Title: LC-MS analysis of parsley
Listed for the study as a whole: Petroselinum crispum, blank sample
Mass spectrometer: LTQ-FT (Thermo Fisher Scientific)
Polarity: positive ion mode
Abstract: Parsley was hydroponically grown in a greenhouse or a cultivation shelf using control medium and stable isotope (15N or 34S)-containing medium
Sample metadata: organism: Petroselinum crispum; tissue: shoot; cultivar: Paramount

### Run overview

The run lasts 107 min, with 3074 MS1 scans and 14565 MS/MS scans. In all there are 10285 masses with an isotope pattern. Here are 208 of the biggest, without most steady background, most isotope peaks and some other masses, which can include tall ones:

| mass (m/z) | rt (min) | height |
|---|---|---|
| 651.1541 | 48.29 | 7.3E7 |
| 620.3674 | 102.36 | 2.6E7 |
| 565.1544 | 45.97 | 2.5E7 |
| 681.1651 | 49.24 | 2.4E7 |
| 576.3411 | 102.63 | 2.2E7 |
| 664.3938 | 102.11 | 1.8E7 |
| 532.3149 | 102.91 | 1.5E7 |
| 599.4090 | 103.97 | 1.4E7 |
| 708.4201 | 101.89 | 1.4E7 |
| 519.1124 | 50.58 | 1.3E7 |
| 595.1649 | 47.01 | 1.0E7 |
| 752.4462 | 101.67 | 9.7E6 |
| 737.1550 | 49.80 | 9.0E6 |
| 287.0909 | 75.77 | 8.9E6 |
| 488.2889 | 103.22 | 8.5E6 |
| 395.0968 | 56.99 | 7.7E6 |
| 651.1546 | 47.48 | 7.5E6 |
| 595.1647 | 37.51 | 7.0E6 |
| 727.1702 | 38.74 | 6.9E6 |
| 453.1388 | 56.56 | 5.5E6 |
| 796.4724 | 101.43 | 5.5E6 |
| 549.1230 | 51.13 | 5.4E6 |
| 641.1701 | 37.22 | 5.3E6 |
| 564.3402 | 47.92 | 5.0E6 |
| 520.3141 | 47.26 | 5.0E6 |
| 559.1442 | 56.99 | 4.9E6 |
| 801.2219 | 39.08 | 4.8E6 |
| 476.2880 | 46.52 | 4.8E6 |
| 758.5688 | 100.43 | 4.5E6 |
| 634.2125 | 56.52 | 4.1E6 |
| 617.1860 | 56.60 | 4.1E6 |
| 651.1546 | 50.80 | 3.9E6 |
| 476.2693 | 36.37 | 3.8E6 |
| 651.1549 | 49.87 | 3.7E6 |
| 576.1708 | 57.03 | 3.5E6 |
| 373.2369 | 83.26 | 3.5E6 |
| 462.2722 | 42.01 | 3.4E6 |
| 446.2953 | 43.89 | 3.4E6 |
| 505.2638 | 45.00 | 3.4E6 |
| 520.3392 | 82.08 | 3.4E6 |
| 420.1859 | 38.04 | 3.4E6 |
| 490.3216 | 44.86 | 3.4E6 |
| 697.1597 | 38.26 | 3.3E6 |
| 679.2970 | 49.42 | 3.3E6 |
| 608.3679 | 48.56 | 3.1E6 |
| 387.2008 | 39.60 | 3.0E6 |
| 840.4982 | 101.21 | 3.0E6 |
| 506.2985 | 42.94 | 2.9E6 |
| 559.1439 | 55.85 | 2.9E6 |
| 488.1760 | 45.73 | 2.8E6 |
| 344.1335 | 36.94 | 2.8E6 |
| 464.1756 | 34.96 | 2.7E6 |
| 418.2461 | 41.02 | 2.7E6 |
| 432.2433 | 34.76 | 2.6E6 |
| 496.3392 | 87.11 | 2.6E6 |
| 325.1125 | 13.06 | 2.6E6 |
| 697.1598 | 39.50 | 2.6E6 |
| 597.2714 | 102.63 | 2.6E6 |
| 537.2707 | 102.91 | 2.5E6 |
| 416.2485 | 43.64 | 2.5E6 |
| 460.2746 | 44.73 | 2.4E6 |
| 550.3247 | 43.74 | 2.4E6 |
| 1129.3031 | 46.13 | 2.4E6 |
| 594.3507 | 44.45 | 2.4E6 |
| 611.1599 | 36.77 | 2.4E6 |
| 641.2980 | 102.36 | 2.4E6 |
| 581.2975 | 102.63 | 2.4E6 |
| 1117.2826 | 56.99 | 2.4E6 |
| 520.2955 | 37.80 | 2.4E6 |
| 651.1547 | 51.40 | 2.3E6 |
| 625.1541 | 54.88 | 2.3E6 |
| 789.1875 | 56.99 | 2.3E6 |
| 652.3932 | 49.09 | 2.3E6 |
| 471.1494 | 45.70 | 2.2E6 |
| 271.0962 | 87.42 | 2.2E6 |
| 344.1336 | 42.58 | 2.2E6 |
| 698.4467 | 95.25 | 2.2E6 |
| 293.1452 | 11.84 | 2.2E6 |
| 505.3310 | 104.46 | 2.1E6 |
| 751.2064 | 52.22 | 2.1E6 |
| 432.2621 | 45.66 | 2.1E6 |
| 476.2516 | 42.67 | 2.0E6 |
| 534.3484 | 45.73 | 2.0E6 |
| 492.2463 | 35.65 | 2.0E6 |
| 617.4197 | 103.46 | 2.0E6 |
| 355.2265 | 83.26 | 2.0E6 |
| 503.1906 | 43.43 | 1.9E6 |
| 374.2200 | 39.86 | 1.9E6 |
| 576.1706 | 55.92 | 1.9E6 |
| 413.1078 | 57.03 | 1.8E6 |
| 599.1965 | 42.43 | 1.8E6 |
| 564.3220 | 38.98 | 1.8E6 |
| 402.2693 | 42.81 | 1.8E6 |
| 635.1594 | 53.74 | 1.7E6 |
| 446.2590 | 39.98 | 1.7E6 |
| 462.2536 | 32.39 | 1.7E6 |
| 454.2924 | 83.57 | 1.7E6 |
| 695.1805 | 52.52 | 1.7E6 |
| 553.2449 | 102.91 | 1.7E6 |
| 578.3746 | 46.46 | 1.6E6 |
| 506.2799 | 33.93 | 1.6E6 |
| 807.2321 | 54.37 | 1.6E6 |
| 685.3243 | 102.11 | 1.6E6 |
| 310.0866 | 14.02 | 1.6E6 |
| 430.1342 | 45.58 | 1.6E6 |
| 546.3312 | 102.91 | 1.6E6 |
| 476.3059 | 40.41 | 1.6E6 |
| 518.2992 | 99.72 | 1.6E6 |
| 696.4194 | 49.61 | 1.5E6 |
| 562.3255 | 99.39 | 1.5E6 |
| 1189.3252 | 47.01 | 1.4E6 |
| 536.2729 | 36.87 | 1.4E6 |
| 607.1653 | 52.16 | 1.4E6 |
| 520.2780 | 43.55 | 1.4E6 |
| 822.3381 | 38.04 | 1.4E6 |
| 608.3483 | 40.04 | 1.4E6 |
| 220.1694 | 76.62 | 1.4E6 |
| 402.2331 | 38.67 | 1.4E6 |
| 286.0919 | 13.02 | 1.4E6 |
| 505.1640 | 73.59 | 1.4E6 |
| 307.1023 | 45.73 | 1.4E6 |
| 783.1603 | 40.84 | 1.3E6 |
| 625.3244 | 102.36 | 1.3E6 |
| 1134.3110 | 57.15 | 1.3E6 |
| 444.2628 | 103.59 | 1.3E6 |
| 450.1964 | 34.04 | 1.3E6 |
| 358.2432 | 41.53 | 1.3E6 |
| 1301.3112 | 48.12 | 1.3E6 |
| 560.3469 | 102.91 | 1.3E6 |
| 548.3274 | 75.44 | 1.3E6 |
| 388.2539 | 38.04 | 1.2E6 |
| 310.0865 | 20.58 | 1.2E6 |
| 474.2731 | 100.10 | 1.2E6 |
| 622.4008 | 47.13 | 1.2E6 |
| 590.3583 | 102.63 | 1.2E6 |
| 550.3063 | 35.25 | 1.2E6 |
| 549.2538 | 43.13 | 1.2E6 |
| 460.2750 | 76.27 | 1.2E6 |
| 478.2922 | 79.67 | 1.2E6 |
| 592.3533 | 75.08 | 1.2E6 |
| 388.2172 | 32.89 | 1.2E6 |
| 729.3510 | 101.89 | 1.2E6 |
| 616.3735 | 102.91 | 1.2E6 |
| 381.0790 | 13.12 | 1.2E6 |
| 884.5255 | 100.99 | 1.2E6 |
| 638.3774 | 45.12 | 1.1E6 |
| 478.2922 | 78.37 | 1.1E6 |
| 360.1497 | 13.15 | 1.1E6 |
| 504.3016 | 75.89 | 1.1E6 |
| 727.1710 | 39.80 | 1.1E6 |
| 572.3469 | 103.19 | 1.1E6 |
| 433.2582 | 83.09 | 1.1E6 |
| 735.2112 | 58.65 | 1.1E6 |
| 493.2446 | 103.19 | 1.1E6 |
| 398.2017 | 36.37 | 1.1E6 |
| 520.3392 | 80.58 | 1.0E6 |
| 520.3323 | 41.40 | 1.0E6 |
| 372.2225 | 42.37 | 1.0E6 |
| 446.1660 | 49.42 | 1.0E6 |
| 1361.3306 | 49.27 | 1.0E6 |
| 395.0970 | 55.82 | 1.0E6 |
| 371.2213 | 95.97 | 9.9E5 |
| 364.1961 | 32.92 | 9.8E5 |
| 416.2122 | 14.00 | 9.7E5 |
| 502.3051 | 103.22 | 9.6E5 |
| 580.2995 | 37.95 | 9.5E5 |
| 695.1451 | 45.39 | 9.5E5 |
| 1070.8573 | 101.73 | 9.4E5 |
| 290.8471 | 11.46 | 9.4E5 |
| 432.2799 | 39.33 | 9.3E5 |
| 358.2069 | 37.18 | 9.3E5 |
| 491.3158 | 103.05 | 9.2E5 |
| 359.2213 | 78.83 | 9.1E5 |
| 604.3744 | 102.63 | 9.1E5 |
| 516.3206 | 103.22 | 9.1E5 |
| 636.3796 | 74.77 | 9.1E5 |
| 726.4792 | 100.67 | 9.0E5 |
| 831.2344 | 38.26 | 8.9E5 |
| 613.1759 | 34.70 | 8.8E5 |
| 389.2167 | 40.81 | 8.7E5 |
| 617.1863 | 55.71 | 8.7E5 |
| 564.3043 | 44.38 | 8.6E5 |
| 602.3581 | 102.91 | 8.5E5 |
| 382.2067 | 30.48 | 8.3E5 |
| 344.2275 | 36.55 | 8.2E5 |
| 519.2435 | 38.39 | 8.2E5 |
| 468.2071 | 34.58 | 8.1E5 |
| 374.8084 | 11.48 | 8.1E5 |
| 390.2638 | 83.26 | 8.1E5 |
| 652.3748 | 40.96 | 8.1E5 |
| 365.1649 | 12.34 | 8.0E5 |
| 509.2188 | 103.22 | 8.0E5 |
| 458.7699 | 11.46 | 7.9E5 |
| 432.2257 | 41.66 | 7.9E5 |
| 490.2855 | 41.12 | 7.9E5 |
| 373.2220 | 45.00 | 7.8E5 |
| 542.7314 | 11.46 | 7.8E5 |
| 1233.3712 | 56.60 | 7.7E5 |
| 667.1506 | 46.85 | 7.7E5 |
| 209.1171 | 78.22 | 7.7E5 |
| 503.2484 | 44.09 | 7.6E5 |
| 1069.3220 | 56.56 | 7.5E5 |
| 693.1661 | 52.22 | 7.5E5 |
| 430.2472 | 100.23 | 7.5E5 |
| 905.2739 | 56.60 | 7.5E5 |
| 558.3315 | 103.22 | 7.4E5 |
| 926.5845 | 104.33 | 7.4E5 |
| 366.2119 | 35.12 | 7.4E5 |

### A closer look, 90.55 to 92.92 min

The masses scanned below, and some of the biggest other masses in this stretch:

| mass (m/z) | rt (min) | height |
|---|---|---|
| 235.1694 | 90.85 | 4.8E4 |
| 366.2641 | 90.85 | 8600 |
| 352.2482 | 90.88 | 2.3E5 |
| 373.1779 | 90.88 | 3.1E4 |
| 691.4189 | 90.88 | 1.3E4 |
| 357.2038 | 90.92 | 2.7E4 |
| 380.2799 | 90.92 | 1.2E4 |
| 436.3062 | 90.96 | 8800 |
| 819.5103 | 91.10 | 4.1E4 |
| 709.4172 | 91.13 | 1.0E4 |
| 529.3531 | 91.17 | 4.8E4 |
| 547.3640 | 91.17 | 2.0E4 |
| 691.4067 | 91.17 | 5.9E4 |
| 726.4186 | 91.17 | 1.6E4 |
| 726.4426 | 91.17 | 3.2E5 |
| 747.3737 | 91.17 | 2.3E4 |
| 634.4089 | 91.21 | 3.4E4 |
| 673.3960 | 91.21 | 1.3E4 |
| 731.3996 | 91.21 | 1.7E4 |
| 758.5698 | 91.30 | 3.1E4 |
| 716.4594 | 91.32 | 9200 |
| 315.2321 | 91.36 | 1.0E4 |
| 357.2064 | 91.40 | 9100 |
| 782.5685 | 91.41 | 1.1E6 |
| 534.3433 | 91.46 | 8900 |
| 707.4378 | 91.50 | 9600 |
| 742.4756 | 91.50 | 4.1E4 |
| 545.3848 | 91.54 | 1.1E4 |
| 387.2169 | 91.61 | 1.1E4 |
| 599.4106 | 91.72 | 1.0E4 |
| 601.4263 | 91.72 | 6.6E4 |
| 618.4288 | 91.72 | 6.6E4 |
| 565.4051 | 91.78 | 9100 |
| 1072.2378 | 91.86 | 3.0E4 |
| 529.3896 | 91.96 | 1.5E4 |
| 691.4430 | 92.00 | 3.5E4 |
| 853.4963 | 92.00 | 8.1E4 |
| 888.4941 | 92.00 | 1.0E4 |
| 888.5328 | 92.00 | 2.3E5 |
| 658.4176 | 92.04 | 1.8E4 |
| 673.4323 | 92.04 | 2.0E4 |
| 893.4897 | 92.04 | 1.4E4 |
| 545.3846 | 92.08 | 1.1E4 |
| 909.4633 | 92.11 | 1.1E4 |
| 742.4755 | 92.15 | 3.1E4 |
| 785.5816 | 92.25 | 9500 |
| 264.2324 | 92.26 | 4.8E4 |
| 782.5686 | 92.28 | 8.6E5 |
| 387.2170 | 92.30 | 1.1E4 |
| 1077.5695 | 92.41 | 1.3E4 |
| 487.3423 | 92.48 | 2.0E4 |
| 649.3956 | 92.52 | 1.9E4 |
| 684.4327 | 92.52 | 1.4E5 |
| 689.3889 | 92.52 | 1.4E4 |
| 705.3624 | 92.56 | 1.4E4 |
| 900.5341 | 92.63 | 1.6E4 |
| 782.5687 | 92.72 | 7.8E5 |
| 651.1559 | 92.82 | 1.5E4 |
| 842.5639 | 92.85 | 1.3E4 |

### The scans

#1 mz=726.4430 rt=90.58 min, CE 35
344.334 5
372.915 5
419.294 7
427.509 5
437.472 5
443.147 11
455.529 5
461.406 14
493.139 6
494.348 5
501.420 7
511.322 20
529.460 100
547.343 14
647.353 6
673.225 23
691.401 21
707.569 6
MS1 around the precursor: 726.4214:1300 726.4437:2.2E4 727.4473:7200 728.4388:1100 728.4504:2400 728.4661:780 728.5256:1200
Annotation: Ion formula probably C38H64NO12+. This ion alone may not settle the call. Estimated probability 0.63.
Fragment ions:
- 547.343 = C35H47O5+
- 529.460 = C35H61O3+
- 494.348 = C28H48NO6+

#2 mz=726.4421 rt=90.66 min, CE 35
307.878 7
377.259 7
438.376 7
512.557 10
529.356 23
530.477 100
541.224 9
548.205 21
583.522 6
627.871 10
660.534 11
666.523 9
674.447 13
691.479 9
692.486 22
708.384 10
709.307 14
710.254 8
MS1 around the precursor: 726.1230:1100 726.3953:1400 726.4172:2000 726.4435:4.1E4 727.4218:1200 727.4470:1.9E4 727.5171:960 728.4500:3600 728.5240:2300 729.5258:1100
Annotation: Ion formula probably C38H64NO12+. Much of the strong signal is not assigned to this ion.

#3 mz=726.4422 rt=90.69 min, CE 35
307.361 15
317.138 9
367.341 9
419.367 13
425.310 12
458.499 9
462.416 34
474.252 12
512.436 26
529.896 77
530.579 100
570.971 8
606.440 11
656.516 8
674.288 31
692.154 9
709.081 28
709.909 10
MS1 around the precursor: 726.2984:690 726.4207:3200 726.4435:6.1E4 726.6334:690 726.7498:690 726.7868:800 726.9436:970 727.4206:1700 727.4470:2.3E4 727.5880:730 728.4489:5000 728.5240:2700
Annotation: Ion formula probably C38H64NO12+. This ion alone may not settle the call. Much of the strong signal is not assigned to this ion.

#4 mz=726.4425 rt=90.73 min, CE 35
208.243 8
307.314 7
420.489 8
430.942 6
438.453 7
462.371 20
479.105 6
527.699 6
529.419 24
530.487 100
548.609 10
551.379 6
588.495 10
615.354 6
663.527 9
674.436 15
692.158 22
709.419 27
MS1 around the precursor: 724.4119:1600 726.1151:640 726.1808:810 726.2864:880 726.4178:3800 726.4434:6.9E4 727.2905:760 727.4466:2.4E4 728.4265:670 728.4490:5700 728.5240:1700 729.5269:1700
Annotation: Ion formula probably C38H64NO12+. This ion alone may not settle the call. Much of the strong signal is not assigned to this ion.

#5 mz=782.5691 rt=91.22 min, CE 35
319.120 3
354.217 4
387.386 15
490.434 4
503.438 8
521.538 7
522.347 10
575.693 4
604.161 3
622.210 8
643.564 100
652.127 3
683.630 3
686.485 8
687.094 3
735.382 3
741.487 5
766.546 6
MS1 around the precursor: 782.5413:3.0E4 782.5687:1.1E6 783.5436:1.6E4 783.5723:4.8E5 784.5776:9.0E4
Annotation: A weak lead: PC 36:4, C44H80NO8P, [M+H]+. A better scan would help confirm this. Estimated probability 0.69.
Fragment ions:
- 643.564 = C42H75O4+
- 387.386 = C27H49N+•

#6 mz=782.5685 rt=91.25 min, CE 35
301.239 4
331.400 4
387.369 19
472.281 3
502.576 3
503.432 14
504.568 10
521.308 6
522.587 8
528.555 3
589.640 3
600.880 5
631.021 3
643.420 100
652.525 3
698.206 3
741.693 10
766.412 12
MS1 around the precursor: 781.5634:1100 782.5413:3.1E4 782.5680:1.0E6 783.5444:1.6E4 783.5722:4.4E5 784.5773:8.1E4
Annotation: A weak lead: PC 36:4, C44H80NO8P, [M+H]+. Estimated probability 0.57.
Fragment ions:
- 643.420 = C34H62NO8P+•

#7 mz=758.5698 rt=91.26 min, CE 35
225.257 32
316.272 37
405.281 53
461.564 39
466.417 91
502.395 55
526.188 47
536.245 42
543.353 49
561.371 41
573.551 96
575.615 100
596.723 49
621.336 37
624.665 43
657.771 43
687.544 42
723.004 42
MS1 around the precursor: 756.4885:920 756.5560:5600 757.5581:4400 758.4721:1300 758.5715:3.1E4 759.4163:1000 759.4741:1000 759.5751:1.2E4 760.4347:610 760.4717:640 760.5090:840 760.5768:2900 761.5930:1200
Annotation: A weak lead: PC 34:2, C42H80NO8P, [M+H]+. Much of the strong signal is not assigned to this ion.

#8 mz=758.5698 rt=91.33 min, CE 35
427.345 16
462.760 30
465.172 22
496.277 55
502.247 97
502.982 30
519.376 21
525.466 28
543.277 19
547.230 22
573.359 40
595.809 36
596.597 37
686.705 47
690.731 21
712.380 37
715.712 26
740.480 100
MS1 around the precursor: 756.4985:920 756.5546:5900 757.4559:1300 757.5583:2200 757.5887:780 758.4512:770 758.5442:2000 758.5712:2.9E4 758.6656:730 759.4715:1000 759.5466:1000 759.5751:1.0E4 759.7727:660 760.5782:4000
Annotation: Ion formula probably C42H81NO8P+. Much of the strong signal is not assigned to this ion.

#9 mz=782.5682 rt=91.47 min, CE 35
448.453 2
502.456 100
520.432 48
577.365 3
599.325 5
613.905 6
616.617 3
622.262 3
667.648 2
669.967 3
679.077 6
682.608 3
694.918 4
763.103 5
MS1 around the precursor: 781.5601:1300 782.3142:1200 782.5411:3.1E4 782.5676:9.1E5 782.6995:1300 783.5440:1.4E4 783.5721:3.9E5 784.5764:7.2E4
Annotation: Ion formula probably C44H81NO8P+. A better scan would help confirm this.

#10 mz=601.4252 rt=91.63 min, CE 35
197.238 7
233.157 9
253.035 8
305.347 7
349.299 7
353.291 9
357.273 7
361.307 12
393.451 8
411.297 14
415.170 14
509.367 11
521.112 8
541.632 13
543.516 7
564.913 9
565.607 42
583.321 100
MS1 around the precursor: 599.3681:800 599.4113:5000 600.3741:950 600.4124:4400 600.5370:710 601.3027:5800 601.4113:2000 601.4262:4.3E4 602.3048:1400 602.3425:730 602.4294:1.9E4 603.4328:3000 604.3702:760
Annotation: Ion formula probably C40H57O4+. A better scan would help confirm this. Much of the strong signal is not assigned to this ion.

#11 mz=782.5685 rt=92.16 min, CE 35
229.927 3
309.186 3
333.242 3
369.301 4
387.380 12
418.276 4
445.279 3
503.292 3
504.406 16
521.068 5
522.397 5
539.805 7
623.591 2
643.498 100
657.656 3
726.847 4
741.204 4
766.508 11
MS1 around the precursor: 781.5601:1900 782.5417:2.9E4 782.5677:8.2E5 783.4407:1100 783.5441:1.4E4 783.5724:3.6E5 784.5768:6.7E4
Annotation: A weak lead: PC 36:4, C44H80NO8P, [M+H]+. Estimated probability 0.64.
Fragment ions:
- 643.498 = C43H65NO3+•
- 504.406 = C31H54NO4+
- 369.301 = C22H41O4+

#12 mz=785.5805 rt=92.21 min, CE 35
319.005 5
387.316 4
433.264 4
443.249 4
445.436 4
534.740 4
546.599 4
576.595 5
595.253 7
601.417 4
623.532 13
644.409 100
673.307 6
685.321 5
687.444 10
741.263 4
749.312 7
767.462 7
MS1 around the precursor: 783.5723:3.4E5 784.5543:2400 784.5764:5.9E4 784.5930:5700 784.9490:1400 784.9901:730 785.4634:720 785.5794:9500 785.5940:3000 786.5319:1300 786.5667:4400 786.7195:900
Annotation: Ion formula probably C43H82N2O8P+. Much of the strong signal is not assigned to this ion.

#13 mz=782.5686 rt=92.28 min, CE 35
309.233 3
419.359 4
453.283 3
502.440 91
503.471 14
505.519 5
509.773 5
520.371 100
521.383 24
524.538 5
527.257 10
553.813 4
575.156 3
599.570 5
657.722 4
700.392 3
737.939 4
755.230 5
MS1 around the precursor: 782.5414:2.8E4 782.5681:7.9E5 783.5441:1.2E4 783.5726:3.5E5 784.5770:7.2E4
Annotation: Ion formula probably C44H81NO8P+.

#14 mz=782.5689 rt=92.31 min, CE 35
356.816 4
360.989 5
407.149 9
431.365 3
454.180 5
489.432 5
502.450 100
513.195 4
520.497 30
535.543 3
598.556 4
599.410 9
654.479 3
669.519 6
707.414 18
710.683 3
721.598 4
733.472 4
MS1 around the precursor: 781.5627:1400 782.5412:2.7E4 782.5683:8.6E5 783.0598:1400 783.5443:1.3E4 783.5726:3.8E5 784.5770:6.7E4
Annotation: Ion formula probably C44H81NO8P+. Estimated probability 0.57.
Fragment ions:
- 669.519 = C39H74O6P+
- 599.410 = C33H60O7P+
- 489.432 = C32H57O3+

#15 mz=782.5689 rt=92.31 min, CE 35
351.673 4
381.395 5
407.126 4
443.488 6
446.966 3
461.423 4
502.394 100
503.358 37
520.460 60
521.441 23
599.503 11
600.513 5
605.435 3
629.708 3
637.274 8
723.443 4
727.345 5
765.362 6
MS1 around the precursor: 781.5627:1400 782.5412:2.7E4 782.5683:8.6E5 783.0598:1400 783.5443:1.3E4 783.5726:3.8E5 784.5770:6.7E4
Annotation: Ion formula probably C44H81NO8P+. A better scan would help confirm this. Estimated probability 0.84.
Fragment ions:
- 599.503 = C39H67O4+

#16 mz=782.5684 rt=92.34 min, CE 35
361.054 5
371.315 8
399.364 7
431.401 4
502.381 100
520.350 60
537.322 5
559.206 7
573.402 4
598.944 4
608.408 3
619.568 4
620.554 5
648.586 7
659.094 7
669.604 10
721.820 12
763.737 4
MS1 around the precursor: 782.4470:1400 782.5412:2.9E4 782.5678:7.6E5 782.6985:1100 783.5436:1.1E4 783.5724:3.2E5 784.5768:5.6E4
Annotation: Probably PC 36:4, C44H80NO8P, as [M+H]+. Estimated probability 0.85.
Fragment ions:
- 399.364 = C28H47O+
- 371.315 = C22H43O4+

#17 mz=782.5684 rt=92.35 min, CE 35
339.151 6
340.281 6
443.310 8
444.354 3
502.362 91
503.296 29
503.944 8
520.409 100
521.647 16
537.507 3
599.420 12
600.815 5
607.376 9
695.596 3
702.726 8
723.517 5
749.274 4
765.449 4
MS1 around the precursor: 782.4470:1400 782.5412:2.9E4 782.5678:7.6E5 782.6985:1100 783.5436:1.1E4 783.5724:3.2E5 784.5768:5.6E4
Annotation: Ion formula probably C44H81NO8P+. A better scan would help confirm this.

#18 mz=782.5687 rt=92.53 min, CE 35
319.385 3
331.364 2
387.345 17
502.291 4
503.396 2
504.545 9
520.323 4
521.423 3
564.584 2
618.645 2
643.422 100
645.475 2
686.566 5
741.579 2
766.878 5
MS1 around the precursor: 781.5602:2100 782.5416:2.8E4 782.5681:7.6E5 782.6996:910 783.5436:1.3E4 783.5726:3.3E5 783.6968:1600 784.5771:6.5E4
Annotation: Probably PC 36:4, C44H80NO8P, as [M+H]+. Estimated probability 0.90.
Fragment ions:
- 686.566 = C43H77NO3P+
- 643.422 = C34H62NO8P+•
- 387.345 = C23H47O4+

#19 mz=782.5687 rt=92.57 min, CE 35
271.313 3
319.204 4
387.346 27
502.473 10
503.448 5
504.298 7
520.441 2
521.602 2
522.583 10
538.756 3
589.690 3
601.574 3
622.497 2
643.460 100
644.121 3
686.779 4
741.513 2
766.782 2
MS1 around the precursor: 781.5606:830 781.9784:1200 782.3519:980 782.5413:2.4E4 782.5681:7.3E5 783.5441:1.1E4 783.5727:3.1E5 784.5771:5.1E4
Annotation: A weak lead: PC 36:4, C44H80NO8P, [M+H]+. Estimated probability 0.64.
Fragment ions:
- 643.460 = C35H66NO7P+•
- 503.448 = C33H59O3+
- 387.346 = C23H47O4+

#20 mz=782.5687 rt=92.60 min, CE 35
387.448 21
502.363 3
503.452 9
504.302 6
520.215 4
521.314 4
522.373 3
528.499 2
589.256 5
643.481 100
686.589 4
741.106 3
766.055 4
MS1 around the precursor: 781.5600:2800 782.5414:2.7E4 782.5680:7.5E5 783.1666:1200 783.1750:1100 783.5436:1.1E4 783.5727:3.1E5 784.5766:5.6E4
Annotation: Ion formula probably C44H81NO8P+.

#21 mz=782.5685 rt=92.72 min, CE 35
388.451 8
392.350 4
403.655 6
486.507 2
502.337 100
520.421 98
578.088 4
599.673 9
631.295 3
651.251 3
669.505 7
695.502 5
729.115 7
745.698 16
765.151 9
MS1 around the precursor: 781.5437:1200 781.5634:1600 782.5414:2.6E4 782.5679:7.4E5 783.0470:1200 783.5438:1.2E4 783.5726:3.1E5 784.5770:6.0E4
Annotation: Ion formula probably C44H81NO8P+.

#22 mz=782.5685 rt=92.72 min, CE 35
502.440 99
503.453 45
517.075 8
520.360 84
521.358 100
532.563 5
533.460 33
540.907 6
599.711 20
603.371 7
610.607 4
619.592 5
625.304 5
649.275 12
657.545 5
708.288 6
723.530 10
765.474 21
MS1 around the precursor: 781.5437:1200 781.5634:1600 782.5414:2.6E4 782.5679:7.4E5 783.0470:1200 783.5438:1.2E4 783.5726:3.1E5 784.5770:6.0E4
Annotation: Ion formula probably C44H81NO8P+.

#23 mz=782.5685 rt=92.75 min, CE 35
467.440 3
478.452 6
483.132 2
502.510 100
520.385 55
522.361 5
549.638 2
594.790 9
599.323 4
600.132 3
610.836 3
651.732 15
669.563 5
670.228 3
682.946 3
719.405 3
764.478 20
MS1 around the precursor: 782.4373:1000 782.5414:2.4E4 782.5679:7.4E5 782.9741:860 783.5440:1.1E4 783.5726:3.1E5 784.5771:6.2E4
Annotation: Ion formula probably C44H81NO8P+. Estimated probability 0.59.

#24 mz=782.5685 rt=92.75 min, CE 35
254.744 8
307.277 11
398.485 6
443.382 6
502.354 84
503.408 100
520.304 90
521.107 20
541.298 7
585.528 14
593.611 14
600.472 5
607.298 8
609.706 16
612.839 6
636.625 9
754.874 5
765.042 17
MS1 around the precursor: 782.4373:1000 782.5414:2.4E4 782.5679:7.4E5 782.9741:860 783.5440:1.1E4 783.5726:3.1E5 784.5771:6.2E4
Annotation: Probably PC 36:4, C44H80NO8P, as [M+H]+. Estimated probability 0.74.
Fragment ions:
- 585.528 = C42H67N+•
- 520.304 = C25H47NO8P+
- 503.408 = C32H55O4+
- 502.354 = C30H48NO5+

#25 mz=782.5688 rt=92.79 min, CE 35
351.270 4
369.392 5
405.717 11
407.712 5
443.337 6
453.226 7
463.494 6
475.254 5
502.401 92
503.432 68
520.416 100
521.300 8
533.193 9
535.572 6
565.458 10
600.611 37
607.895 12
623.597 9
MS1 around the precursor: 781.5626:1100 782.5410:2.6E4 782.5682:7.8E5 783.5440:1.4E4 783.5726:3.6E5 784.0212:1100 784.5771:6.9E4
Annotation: Ion formula probably C44H81NO8P+. A better scan would help confirm this.

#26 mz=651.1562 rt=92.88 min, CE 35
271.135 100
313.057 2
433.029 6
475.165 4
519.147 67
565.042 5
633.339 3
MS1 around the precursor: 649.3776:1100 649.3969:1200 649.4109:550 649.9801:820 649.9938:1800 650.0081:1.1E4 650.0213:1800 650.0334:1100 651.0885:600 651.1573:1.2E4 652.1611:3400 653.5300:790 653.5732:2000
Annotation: Not annotated.

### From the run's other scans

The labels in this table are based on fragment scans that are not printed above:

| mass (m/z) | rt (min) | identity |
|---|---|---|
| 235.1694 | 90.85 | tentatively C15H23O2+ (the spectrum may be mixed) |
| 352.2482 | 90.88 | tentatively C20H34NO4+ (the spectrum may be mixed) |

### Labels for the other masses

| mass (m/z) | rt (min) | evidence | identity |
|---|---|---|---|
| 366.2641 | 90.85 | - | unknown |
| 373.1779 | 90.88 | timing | probably [M+K]+ of the molecule that gives 352.2482 (tentatively C20H30O4) |
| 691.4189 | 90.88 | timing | probably [2M+Na]+ of the molecule that gives 352.2482 (tentatively C20H30O4) |
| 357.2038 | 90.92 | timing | probably [M+Na]+ of the molecule that gives 352.2482 (tentatively C20H30O4) |
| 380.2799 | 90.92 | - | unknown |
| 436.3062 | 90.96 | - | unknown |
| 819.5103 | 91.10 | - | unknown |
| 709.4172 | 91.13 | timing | probably [M+H]+ of the molecule that gives 726.4426 (tentatively C38H60O12) |
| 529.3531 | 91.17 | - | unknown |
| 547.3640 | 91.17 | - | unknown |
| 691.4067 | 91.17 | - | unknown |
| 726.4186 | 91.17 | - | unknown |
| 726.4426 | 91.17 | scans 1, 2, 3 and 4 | tentatively C38H64NO12+, which with 709.4172, 731.3996 and 747.3737 fits [M+NH4]+ of C38H60O12 |
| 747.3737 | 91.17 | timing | probably [M+K]+ of the molecule that gives 726.4426 (tentatively C38H60O12) |
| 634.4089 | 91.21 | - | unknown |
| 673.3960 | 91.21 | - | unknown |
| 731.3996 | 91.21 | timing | probably [M+Na]+ of the molecule that gives 726.4426 (tentatively C38H60O12) |
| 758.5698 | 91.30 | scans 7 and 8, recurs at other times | tentatively PC 34:2, C42H80NO8P [M+H]+ (the spectrum may be mixed) (perhaps background, or a peak's tail) |
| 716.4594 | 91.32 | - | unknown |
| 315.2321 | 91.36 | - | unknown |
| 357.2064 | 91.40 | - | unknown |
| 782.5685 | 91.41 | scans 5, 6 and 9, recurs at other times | tentatively PC 36:4, C44H80NO8P [M+H]+ (perhaps background, or a peak's tail) |
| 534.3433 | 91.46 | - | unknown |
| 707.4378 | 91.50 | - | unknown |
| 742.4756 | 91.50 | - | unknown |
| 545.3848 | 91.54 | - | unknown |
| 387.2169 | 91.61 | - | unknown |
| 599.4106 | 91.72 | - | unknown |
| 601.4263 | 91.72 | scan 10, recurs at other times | tentatively C40H57O4+ (the spectrum may be mixed) (perhaps background, or a peak's tail) |
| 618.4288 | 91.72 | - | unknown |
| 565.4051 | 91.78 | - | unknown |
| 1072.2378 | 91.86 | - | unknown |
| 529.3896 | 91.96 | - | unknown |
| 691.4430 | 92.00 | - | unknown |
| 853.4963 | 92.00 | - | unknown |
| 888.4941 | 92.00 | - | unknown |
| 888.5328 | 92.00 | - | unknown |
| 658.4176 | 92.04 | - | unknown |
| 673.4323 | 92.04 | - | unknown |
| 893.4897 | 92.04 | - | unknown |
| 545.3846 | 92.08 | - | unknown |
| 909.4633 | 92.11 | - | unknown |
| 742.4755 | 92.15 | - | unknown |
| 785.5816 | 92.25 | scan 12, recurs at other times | tentatively C43H82N2O8P+ (the spectrum may be mixed) (perhaps background, or a peak's tail) |
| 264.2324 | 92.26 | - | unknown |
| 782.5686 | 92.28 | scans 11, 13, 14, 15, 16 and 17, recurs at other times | likely PC 36:4, C44H80NO8P [M+H]+ (perhaps background, or a peak's tail) |
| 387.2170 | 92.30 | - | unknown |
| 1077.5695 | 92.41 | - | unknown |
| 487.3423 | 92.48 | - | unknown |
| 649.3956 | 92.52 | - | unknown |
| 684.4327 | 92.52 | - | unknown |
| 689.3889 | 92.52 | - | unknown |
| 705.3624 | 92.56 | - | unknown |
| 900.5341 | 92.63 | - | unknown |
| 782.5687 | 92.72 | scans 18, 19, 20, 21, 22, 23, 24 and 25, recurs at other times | likely PC 36:4, C44H80NO8P [M+H]+ (perhaps background, or a peak's tail) |
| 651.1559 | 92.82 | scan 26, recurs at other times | unknown (perhaps background, or a peak's tail) |
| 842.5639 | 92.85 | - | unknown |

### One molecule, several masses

- At 90.88 min, 4 masses probably come from one molecule, C20H30O4: 352.2482 [M+NH4]+, 357.2038 [M+Na]+, 373.1779 [M+K]+ and 691.4189 [2M+Na]+.
- At 91.17 min, 4 masses probably come from one molecule, C38H60O12: 726.4426 [M+NH4]+, 709.4172 [M+H]+, 731.3996 [M+Na]+ and 747.3737 [M+K]+.